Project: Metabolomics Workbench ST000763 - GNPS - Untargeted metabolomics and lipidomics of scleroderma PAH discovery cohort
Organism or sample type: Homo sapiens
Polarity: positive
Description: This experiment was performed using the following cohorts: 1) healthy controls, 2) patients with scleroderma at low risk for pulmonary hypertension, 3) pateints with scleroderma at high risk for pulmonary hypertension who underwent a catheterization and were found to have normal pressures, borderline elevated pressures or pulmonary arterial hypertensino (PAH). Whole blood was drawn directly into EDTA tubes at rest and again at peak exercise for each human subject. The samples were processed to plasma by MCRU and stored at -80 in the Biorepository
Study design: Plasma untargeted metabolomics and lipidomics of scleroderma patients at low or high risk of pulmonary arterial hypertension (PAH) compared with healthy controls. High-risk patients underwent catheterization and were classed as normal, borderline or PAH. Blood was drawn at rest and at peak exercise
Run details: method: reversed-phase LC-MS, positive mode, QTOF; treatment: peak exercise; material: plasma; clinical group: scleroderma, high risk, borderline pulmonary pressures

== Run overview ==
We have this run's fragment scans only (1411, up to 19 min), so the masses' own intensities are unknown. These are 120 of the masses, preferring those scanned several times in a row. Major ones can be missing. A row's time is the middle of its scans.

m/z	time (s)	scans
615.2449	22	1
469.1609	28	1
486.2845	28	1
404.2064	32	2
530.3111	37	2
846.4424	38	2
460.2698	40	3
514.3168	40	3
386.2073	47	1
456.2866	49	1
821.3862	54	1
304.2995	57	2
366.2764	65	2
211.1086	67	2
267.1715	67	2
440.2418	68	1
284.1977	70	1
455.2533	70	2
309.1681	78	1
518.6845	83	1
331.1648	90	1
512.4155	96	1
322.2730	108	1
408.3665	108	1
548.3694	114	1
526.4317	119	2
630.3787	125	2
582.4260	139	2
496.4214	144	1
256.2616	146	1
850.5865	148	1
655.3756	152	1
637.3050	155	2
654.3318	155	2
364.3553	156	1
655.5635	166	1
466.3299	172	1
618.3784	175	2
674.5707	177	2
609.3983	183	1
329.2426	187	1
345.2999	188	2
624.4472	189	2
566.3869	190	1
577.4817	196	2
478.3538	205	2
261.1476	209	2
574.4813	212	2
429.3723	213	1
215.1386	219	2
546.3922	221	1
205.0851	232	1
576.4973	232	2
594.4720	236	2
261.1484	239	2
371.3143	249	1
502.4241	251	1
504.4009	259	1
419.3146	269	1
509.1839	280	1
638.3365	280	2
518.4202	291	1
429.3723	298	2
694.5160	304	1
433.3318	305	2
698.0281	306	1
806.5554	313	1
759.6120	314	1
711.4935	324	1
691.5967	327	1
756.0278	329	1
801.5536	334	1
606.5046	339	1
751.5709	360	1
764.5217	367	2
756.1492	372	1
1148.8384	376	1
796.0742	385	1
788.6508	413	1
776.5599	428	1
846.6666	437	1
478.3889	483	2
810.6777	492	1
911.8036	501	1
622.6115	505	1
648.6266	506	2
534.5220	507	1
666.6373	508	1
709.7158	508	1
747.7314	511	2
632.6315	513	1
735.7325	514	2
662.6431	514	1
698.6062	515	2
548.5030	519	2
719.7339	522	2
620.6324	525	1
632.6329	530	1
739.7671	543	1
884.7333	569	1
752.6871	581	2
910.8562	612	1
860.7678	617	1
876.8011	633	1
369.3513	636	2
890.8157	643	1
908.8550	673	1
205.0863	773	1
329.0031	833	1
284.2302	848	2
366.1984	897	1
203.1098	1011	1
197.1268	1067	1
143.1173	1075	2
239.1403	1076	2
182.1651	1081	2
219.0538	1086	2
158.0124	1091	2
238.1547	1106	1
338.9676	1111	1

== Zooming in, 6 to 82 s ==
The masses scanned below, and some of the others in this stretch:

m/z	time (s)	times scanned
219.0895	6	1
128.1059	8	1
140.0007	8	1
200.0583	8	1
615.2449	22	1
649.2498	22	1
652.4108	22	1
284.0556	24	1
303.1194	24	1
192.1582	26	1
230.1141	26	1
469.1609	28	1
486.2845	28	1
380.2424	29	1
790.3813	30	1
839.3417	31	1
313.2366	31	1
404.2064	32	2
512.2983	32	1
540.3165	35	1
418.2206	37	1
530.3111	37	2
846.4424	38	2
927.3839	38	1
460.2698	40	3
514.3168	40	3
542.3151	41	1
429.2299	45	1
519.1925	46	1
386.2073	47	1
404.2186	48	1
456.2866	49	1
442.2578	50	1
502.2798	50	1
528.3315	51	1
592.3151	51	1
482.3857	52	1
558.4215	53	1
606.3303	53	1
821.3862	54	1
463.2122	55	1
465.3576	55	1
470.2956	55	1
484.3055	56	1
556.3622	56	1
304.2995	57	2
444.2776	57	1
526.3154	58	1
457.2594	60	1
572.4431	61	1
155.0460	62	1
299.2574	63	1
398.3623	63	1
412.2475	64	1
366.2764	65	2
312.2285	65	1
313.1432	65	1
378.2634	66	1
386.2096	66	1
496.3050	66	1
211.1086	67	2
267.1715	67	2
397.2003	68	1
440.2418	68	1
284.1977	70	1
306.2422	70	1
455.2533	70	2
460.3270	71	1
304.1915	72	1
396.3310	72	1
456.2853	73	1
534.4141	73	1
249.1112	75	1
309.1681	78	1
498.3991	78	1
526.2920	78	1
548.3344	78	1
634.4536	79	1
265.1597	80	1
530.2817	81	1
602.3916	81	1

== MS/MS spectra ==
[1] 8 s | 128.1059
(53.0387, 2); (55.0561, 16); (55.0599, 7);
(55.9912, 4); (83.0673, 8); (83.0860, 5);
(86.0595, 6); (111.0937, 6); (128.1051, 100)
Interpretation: Losses from the precursor: C3H6 to 86.0595. Fragments with one fitting formula: 86.0595 C4H8NO+, 83.0860 C6H11+, 53.0387 C4H5+. No formula scored well. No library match.

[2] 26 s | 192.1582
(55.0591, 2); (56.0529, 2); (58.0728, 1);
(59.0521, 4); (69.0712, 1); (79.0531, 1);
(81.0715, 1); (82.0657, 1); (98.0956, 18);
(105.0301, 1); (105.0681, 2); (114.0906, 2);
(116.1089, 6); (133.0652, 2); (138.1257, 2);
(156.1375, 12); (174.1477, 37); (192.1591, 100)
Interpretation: [M+H]+ of Triisopropanolamine (C9H21NO3); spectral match. CC(O)CN(CC(C)O)CC(C)O.
Peak assignments: 192.1591 = precursor | 174.1477 = C9H20NO2+ (H2O lost) | 156.1375 = C9H18NO+ (2 H2O lost) | 114.0906 = C6H12NO+ | 98.0956 = C6H12N+

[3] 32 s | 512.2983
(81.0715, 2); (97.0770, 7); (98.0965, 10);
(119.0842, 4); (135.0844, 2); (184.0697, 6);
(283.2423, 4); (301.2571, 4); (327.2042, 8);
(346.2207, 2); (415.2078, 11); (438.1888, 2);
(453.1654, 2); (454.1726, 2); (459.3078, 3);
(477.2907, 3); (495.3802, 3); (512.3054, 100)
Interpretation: Fragments with one fitting formula: 98.0965 C6H12N+, 97.0770 C5H9N2+. No formula scored well. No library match.

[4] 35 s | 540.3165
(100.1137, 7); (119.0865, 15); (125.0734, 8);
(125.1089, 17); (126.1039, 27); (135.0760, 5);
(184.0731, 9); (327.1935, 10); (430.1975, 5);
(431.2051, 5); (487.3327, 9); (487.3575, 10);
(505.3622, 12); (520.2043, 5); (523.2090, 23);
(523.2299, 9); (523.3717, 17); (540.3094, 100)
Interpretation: Fragments with one fitting formula: 119.0865 C9H11+. No formula scored well. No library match.

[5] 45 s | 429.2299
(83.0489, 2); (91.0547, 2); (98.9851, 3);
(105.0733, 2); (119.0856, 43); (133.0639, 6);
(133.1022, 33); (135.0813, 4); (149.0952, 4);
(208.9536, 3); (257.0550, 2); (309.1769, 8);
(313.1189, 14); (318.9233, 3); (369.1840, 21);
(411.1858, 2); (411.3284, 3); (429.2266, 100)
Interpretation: Fragments with one fitting formula: 135.0813 C9H11O+, 133.1022 C10H13+, 119.0856 C9H11+. No formula scored well. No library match.

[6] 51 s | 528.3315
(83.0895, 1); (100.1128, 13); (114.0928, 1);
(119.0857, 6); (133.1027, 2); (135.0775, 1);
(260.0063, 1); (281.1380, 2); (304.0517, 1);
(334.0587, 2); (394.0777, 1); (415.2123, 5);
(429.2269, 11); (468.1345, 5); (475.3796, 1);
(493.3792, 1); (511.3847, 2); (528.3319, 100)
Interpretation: Fragments with one fitting formula: 119.0857 C9H11+, 100.1128 C6H14N+. No formula scored well. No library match.

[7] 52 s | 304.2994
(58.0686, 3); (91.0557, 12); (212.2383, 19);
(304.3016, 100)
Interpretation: Composition C21H38N+; not identified further. Confidence 0.97. Likely class: Benzene and substituted derivatives. This scan alone may not settle the call.
Peak assignments: 304.3016 = precursor | 212.2383 = C14H30N+ (C7H8 lost)

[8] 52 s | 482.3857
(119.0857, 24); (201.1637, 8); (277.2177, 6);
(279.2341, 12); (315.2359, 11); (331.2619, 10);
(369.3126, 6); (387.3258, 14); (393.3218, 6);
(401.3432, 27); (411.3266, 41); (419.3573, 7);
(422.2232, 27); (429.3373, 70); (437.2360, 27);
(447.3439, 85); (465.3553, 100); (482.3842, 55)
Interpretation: Likely formula C28H48O5 ([M+NH4]+, ion C28H52NO5+). Confidence 0.81.
Peak assignments: 482.3842 = precursor | 465.3553 = C28H49O5+ (NH3 lost) | 447.3439 = C28H47O4+ (H2O + NH3 lost) | 429.3373 = C28H45O3+ (2 H2O + NH3 lost) | 411.3266 = C28H43O2+ | 401.3432 = C27H45O2+ | 387.3258 = C26H43O2+ | 369.3126 = C26H41O+ | 279.2341 = C18H31O2+ | 277.2177 = C18H29O2+ | 201.1637 = C15H21+ | 119.0857 = C9H11+

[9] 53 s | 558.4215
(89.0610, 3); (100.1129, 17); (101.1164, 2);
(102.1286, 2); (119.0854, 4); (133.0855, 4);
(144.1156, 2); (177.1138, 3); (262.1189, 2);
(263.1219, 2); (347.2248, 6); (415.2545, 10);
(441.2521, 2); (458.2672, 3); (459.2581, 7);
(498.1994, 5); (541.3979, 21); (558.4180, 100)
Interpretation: Losses from the precursor: NH3 to 541.3979. Fragments with one fitting formula: 119.0854 C9H11+, 102.1286 C6H16N+, 100.1129 C6H14N+, 89.0610 C4H9O2+. Often a marker: 89.0610 (polyethylene glycol unit); isomers are possible. No formula scored well. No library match.

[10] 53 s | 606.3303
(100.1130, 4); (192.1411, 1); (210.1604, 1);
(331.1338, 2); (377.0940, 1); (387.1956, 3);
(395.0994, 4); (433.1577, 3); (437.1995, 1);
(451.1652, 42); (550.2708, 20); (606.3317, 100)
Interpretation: Losses from the precursor: C4H8 to 550.2708. Fragments with one fitting formula: 100.1130 C6H14N+. No formula scored well. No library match.

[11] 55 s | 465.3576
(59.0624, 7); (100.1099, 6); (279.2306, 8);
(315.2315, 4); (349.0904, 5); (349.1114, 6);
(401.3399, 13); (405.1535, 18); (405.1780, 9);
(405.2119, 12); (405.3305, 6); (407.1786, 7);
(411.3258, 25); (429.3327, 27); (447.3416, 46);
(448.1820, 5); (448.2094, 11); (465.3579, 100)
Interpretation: Elutes with scan 8, and together they fit one molecule, C28H48O5, as [M+NH4]+ there and [M+H]+ here. The ion is then C28H49O5+.

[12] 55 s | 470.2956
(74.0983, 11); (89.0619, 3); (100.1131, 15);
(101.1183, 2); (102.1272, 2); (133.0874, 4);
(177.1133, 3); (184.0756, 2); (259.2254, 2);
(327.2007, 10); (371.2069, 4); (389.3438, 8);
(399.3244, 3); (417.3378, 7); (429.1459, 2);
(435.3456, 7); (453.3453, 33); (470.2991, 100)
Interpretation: Fragments with one fitting formula: 102.1272 C6H16N+, 100.1131 C6H14N+. No formula scored well. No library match.

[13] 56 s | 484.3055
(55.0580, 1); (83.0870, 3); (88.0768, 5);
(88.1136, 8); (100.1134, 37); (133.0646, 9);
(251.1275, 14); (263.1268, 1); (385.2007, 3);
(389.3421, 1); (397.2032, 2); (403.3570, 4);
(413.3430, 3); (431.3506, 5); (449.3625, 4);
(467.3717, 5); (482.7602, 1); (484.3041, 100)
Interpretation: Fragments with one fitting formula: 100.1134 C6H14N+, 88.0768 C4H10NO+. Candidate ion formulas, none certain: C29H42NO5+, score 0.30. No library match.

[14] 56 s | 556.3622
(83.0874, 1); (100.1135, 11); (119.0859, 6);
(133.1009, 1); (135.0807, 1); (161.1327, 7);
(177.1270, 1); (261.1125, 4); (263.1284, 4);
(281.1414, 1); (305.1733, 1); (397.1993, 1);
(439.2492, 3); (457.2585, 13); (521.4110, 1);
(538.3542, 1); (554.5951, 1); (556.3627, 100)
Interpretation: Fragments with one fitting formula: 161.1327 C12H17+, 133.1009 C10H13+, 119.0859 C9H11+. No formula scored well. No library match.

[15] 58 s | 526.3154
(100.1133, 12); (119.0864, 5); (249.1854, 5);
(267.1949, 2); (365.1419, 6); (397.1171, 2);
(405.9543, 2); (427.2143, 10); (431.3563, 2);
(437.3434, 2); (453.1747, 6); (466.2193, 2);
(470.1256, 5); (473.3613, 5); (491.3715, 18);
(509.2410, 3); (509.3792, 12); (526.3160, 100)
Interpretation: Fragments with one fitting formula: 119.0864 C9H11+, 100.1133 C6H14N+. No formula scored well. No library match.

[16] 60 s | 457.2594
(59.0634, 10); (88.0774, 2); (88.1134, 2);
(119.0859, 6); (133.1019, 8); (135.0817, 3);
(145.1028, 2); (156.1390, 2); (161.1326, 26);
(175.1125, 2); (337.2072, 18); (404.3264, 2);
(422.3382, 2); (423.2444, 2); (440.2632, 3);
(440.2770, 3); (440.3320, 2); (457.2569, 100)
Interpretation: Fragments with one fitting formula: 161.1326 C12H17+, 156.1390 C9H18NO+, 135.0817 C9H11O+, 133.1019 C10H13+, 119.0859 C9H11+, 88.1134 C5H14N+. No formula scored well. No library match.

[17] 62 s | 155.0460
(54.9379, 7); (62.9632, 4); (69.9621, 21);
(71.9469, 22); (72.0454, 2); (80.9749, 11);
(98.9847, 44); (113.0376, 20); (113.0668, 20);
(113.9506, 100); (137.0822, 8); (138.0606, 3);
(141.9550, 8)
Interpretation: Likely inorganic or metal-containing ion. Possibly formed in the source. Confidence 0.80.

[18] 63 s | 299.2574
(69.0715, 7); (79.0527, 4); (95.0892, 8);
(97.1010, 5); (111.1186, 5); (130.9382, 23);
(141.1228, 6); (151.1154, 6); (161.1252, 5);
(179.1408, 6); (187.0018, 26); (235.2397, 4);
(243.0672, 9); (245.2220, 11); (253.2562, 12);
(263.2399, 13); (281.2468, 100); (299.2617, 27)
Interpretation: Ion formula probably C18H35O3+. This scan alone may not settle the call. Confidence 0.84.
Possible structures (probability): 10-Oxooctadecanoic acid, CCCCCCCCC(=O)CCCCCCCCC(=O)O as [M+H]+ 8% | 12-Oxooctadecanoic acid, CCCCCCC(=O)CCCCCCCCCCC(=O)O as [M+H]+ 6% | rosaprostol, CCCCCCC1CCC(O)C1CCCCCCC(=O)O as [M+H]+ 6% | 9-Oxooctadecanoic acid, CCCCCCCCCC(=O)CCCCCCCC(=O)O as [M+H]+ 3% | 9,10-Dihydroxystearic acid, CCCCCCCCC(O)C(O)CCCCCCCC(=O)O as [M+H-H2O]+ 3% | none of these 74%
Peak assignments: 299.2617 = precursor | 281.2468 = C18H33O2+ (H2O lost) | 97.1010 = C7H13+

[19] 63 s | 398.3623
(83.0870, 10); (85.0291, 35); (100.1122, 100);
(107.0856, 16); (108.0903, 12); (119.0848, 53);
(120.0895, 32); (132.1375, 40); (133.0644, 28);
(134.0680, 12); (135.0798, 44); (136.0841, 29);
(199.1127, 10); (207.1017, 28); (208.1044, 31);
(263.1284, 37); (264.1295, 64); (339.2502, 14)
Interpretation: Composition C24H48NO3+; not identified further. This scan alone may not settle the call. Confidence 0.93.
Peak assignments: 135.0798 = C9H11O+ | 133.0644 = C9H9O+ | 132.1375 = C7H18NO+ | 119.0848 = C9H11+ | 107.0856 = C8H11+ | 100.1122 = C6H14N+ | 85.0291 = C4H5O2+

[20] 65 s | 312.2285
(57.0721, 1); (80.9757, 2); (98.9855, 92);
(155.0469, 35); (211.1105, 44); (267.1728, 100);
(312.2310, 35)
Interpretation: Likely formula C14H31O4P ([M+NH4]+, ion C14H35NO4P+). Confidence 0.71. Likely class: Organic phosphoric acids and derivatives.
Possible structures for C14H31O4P [M+NH4]+ (probability): dibutyl hexyl phosphate, CCCCCCOP(=O)(OCCCC)OCCCC 11% | butyl ethyl octyl phosphate, CCCCCCCCOP(=O)(OCC)OCCCC 4% | none of these 85%
Peak assignments: 312.2310 = precursor | 267.1728 = C12H28O4P+ (C2H7N lost) | 211.1105 = C8H20O4P+ | 155.0469 = C4H12O4P+ | 98.9855 = H4O4P+

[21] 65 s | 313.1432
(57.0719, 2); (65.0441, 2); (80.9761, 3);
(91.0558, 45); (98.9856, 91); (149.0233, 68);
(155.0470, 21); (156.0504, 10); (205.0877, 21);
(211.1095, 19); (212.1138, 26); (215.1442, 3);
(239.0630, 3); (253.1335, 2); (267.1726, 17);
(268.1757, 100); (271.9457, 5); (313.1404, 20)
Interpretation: Composition C19H21O4+; not identified further. This scan alone may not settle the call. Some main peaks are unassigned, so the spectrum may be mixed.

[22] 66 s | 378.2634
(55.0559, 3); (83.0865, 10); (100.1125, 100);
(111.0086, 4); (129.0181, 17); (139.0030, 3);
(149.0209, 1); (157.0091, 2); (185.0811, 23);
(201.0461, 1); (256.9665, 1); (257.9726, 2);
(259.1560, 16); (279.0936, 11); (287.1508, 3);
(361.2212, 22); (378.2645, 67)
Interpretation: Likely formula C22H35NO4 ([M+H]+, ion C22H36NO4+). Confidence 0.79. Likely class: Benzene and substituted derivatives. This scan alone may not settle the call.
Possible structures for C22H35NO4 [M+H]+ (probability): CCCCCCCCOC(=O)c1ccccc1C(=O)OCCN(CC)CC 14% | none of these 86%
Peak assignments: 378.2645 = precursor | 185.0811 = C9H13O4+ | 129.0181 = C5H5O4+ | 100.1125 = C6H14N+ | 83.0865 = C6H11+

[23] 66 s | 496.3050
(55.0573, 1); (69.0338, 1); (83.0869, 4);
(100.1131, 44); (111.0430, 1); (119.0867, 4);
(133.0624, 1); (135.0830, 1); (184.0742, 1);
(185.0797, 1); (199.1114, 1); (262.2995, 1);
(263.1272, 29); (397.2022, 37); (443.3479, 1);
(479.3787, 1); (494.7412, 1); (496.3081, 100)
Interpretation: Candidate ion formulas, none certain: C30H42NO5+, score 0.53. Assuming C30H42NO5+: fragment formulas: 397.2022 C24H29O5+, 263.1272 C15H19O4+, 119.0867 C9H11+, 100.1131 C6H14N+. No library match.

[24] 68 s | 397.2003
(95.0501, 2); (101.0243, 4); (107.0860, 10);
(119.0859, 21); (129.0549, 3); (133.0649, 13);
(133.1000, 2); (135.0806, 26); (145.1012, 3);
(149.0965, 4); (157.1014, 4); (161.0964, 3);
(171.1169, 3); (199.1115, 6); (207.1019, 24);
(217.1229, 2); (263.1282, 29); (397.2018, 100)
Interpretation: Ion formula probably C24H29O5+. Confidence 0.58.
Possible structures for C24H30O6 [M+H-H2O]+ (probability): Dimethyldibenzylidene sorbitol, Cc1ccc(C2OC3COC(c4ccc(C)c(C)c4)OC3C(C(O)CO)O2)cc1C 10% | Cc1cc(C)cc(C2OC3COC(c4cc(C)cc(C)c4)OC3C(C(O)CO)O2)c1 3% | none of these 87%
Peak assignments: 397.2018 = precursor | 263.1282 = C15H19O4+ | 217.1229 = C14H17O2+ | 207.1019 = C12H15O3+ | 199.1115 = C14H15O+ | 171.1169 = C13H15+ | 161.0964 = C11H13O+ | 157.1014 = C12H13+ | 149.0965 = C10H13O+ | 145.1012 = C11H13+ | 135.0806 = C9H11O+ | 133.1000 = C10H13+ | 133.0649 = C9H9O+ | 129.0549 = C6H9O3+ | 119.0859 = C9H11+ | 107.0860 = C8H11+ | 101.0243 = C4H5O3+ | 95.0501 = C6H7O+

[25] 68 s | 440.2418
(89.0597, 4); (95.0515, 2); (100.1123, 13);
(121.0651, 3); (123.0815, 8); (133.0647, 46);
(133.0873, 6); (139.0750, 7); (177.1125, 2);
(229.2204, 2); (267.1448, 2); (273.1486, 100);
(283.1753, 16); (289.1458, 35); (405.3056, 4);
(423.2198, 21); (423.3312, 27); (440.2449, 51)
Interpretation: Ion formula probably C26H34NO5+. Confidence 0.80.
Peak assignments: 440.2449 = precursor | 423.2198 = C26H31O5+ (NH3 lost) | 273.1486 = C17H21O3+ | 139.0750 = C8H11O2+ | 133.0647 = C9H9O+ | 123.0815 = C8H11O+

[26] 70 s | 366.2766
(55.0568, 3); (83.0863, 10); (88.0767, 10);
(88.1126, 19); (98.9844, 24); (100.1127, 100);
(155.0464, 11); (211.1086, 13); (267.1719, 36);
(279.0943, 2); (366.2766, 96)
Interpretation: Ion formula probably C18H41NO4P+. Confidence 0.69. Likely class: Organic phosphoric acids and derivatives.
Peak assignments: 366.2766 = precursor | 267.1719 = C12H28O4P+ (C6H13N lost) | 211.1086 = C8H20O4P+ | 155.0464 = C4H12O4P+ | 100.1127 = C6H14N+ | 98.9844 = H4O4P+ | 88.1126 = C5H14N+ | 88.0767 = C4H10NO+ | 83.0863 = C6H11+

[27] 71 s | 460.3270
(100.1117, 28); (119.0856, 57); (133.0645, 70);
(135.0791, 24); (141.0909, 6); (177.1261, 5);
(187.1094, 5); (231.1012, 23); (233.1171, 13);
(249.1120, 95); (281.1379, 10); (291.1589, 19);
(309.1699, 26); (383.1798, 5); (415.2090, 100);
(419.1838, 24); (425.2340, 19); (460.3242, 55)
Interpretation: Fragments with one fitting formula: 119.0856 C9H11+, 100.1117 C6H14N+. No formula scored well. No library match.

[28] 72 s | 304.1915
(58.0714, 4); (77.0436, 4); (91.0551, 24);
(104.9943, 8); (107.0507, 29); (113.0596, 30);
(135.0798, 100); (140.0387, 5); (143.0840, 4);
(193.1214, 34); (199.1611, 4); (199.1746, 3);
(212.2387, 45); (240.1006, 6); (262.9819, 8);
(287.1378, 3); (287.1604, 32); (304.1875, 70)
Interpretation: Ion formula probably C18H26NO3+. Confidence 0.59.
Possible structures for C18H22O3 [M+NH4]+ (probability): 4-[2-[4-(2-hydroxypropoxy)phenyl]propan-2-yl]phenol, CC(O)COc1ccc(C(C)(C)c2ccc(O)cc2)cc1 18% | none of these 82%
Peak assignments: 304.1875 = precursor | 193.1214 = C12H17O2+ | 135.0798 = C9H11O+ | 113.0596 = C6H9O2+ | 91.0551 = C7H7+

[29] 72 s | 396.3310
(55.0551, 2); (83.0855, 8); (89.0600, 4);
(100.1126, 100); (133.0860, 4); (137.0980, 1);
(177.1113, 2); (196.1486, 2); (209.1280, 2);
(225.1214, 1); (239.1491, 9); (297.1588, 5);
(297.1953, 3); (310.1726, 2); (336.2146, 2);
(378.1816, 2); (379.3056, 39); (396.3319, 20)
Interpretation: Ion formula probably C20H46NO6+. Confidence 0.74. Likely class: Organooxygen compounds.
Peak assignments: 396.3319 = precursor | 379.3056 = C20H43O6+ (NH3 lost) | 239.1491 = C10H23O6+ | 133.0860 = C6H13O3+ | 89.0600 = C4H9O2+ | 83.0855 = C6H11+

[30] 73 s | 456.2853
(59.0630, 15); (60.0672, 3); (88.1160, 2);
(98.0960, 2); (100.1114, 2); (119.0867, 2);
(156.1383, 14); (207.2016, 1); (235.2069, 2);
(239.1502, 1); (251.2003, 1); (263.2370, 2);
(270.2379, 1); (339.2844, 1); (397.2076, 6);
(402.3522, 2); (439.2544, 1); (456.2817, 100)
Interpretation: Fragments with one fitting formula: 119.0867 C9H11+, 100.1114 C6H14N+, 98.0960 C6H12N+. No formula scored well. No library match.

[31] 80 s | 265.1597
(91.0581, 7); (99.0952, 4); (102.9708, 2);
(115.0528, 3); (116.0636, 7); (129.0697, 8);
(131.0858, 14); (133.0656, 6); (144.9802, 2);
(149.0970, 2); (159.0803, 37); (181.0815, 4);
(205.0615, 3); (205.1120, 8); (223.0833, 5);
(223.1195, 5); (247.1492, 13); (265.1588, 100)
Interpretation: Losses from the precursor: H2O to 247.1492. Candidate ion formulas, none certain: C19H21O+, score 0.85. Assuming C19H21O+: assigned ions: 247.1492 C19H19+, 159.0803 C11H11O+, 149.0970 C10H13O+, 133.0656 C9H9O+, 131.0858 C10H11+, 129.0697 C10H9+. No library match.

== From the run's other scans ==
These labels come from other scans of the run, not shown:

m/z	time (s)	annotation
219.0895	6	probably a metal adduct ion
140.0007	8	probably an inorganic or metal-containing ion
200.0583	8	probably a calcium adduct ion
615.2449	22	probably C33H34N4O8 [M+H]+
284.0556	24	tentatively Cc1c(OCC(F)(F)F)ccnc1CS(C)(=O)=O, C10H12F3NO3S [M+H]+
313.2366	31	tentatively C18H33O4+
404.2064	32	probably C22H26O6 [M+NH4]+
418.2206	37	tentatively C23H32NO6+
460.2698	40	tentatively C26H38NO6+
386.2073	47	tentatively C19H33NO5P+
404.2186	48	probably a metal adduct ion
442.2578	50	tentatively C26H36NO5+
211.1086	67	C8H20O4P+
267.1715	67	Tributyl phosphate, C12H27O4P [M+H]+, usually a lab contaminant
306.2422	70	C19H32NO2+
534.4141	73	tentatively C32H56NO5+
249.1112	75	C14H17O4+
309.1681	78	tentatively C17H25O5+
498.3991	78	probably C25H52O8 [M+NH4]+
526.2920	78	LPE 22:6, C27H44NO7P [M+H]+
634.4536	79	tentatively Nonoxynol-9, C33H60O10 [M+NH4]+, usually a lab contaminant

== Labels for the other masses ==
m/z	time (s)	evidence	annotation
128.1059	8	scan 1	not assigned
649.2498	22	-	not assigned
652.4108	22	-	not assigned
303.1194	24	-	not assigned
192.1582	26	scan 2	putatively Triisopropanolamine, C9H21NO3 [M+H]+, usually a lab contaminant
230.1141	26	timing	probably [M+K]+ of the molecule that gives 192.1582 (putatively Triisopropanolamine), usually a lab contaminant
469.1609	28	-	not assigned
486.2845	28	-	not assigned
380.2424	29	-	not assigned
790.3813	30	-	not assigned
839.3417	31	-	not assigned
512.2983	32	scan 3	not assigned
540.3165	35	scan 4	not assigned
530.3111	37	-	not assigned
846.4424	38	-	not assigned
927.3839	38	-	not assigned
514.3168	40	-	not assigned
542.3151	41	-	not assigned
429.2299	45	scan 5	not assigned
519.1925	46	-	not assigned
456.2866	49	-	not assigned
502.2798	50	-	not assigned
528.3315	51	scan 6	not assigned
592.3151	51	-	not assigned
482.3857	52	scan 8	probably C28H48O5 [M+NH4]+
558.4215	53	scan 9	not assigned
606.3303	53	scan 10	not assigned
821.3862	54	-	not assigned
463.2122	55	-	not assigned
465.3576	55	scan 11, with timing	probably [M+H]+ of the molecule that gives 482.3857 (C28H48O5)
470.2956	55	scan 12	not assigned
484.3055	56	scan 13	not assigned
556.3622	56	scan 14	not assigned
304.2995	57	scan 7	probably C21H38N+
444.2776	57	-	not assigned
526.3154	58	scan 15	not assigned
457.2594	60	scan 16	not assigned
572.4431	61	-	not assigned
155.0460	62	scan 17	probably an inorganic or metal-containing ion
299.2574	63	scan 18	tentatively C18H35O3+
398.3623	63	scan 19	probably C24H48NO3+
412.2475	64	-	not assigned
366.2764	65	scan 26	tentatively C18H41NO4P+
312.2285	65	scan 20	probably C14H31O4P [M+NH4]+
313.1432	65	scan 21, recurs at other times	probably C19H21O4+ (the spectrum may be mixed) (perhaps background, or a peak's tail)
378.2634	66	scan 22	probably C22H35NO4 [M+H]+
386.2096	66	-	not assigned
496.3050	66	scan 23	not assigned
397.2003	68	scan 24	tentatively C24H29O5+
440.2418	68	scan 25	tentatively C26H34NO5+
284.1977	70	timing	probably [M+NH4]+ of the molecule that gives 267.1715 (Tributyl phosphate), usually a lab contaminant
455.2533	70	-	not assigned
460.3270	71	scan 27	not assigned
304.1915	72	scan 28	tentatively C18H26NO3+
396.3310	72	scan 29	tentatively C20H46NO6+
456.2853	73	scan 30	not assigned
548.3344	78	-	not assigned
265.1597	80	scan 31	not assigned
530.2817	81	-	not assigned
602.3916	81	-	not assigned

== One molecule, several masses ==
- At 26 s, 2 masses probably come from one molecule, putatively Triisopropanolamine (C9H21NO3), usually a lab contaminant: 192.1582 [M+H]+ and 230.1141 [M+K]+.
- At 52 s, 2 masses probably come from one molecule, C28H48O5: 482.3857 [M+NH4]+ and 465.3576 [M+H]+.
- At 67 s, 2 masses probably come from one molecule, Tributyl phosphate (C12H27O4P), usually a lab contaminant: 267.1715 [M+H]+ and 284.1977 [M+NH4]+.